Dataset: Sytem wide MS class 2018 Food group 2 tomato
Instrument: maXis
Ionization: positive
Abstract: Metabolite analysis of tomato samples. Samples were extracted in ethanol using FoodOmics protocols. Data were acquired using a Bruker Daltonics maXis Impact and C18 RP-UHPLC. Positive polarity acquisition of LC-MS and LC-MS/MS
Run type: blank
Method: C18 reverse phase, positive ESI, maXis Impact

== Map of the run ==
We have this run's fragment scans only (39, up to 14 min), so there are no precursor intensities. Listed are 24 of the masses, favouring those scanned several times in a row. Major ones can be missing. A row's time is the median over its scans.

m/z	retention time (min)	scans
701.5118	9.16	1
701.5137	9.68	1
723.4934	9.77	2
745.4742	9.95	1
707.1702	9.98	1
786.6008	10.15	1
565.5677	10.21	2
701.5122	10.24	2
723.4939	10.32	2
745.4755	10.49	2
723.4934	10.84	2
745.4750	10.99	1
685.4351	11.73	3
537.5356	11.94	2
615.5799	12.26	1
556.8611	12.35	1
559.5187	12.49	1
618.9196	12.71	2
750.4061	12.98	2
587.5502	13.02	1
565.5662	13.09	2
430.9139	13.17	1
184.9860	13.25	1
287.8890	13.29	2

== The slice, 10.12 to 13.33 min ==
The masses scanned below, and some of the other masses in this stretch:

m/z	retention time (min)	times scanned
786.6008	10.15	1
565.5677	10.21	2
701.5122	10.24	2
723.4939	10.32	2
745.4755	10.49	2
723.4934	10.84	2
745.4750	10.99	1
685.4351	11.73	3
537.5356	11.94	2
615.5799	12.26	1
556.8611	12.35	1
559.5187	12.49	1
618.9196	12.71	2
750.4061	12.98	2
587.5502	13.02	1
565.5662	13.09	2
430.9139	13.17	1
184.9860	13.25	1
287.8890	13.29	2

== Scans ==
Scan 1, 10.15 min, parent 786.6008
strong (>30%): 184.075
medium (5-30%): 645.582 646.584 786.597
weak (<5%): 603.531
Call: Ion formula C44H85NO8P+; adduct and structure open.
Peak formulas, by exact mass:
- 184.075 C5H15NO4P+
- 645.582 C42H77O4+
- 786.597 precursor

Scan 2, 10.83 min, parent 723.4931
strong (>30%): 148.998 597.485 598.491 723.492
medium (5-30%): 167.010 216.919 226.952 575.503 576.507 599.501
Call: Tentatively CCCCCC=CCC=CCCCCCCCC(=O)OCC(COP(=O)(O)OCC)OC(=O)CCCCCCCCCCCCCCC or a related isomer (C39H73O8P, [M+Na]+). Class: Glycerophospholipids.
Peak formulas, by exact mass:
- 148.998 C2H7NaO4P+
- 598.491 C37H67NaO4+•
- 599.501 C37H68NaO4+
- 723.492 precursor

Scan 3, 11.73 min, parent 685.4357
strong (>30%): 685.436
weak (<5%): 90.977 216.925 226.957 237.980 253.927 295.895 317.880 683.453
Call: Ion formula C42H63NaO4P+; adduct and structure open. This ion alone may not settle the call.

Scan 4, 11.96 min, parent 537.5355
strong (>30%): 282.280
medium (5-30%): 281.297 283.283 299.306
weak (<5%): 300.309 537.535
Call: Tentatively N-[2-(hexadecanoylamino)ethyl]hexadecanamide, CCCCCCCCCCCCCCCC(=O)NCCNC(=O)CCCCCCCCCCCCCCC or a related isomer (C34H68N2O2, [M+H]+). Class: Fatty Acyls.
Peak formulas, by exact mass:
- 281.297 C18H37N2+
- 282.280 C18H36NO+
- 299.306 C18H39N2O+
- 537.535 precursor

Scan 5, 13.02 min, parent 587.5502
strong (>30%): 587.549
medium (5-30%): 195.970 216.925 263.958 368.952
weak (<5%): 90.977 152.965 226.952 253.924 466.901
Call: Ion formula C36H72N2NaO2+; adduct and structure open. This ion alone may not settle the call.

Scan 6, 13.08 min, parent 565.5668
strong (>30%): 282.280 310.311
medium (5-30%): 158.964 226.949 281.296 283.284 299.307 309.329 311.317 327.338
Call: Likely N-[2-(hexadecanoylamino)ethyl]octadecanamide, CCCCCCCCCCCCCCCCCC(=O)NCCNC(=O)CCCCCCCCCCCCCCC or a close isomer (C36H72N2O2, [M+H]+).
Peak formulas, by exact mass:
- 281.296 C18H37N2+
- 282.280 C18H36NO+
- 299.307 C18H39N2O+
- 310.311 C20H40NO+
- 327.338 C20H43N2O+

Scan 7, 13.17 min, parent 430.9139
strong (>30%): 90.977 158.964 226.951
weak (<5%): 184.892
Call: Reads as salt cluster ion.

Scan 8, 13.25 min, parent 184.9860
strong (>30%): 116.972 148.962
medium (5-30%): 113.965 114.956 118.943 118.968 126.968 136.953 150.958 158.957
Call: Reads as inorganic or metal-containing ion.

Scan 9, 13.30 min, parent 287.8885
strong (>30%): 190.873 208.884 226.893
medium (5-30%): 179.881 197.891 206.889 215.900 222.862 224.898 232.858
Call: Reads as inorganic or metal-containing ion.

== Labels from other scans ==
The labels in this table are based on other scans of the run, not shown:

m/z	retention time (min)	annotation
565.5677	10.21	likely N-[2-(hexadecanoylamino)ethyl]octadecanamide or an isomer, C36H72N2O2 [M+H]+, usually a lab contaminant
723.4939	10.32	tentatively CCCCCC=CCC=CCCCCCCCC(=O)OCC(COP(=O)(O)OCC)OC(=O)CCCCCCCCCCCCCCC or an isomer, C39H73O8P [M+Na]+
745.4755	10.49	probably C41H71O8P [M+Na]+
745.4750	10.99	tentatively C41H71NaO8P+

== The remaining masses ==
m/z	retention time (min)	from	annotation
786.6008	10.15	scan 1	C44H85NO8P+
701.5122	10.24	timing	probably [M+H]+ of the molecule that gives 723.4939 (C39H73O8P)
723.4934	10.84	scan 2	tentatively CCCCCC=CCC=CCCCCCCCC(=O)OCC(COP(=O)(O)OCC)OC(=O)CCCCCCCCCCCCCCC or an isomer, C39H73O8P [M+Na]+
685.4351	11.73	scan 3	probably C42H63NaO4P+
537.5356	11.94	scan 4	tentatively N-[2-(hexadecanoylamino)ethyl]hexadecanamide or an isomer, C34H68N2O2 [M+H]+, usually a lab contaminant
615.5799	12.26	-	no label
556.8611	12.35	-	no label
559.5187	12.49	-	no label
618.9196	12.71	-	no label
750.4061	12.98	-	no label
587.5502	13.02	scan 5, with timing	probably [M+Na]+ of the molecule that gives 565.5662 (likely N-[2-(hexadecanoylamino)ethyl]octadecanamide or an isomer), usually a lab contaminant
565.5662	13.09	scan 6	likely N-[2-(hexadecanoylamino)ethyl]octadecanamide or an isomer, C36H72N2O2 [M+H]+, usually a lab contaminant
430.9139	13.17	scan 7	probably a salt cluster ion
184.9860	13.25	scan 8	probably an inorganic or metal-containing ion
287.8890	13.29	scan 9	probably an inorganic or metal-containing ion

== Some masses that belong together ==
- At 10.32 min, 2 masses probably come from one molecule, tentatively CCCCCC=CCC=CCCCCCCCC(=O)OCC(COP(=O)(O)OCC)OC(=O)CCCCCCCCCCCCCCC or an isomer (C39H73O8P): 723.4939 [M+Na]+ and 701.5122 [M+H]+.
- At 13.09 min, 2 masses probably come from one molecule, likely N-[2-(hexadecanoylamino)ethyl]octadecanamide or an isomer (C36H72N2O2), usually a lab contaminant: 565.5662 [M+H]+ and 587.5502 [M+Na]+.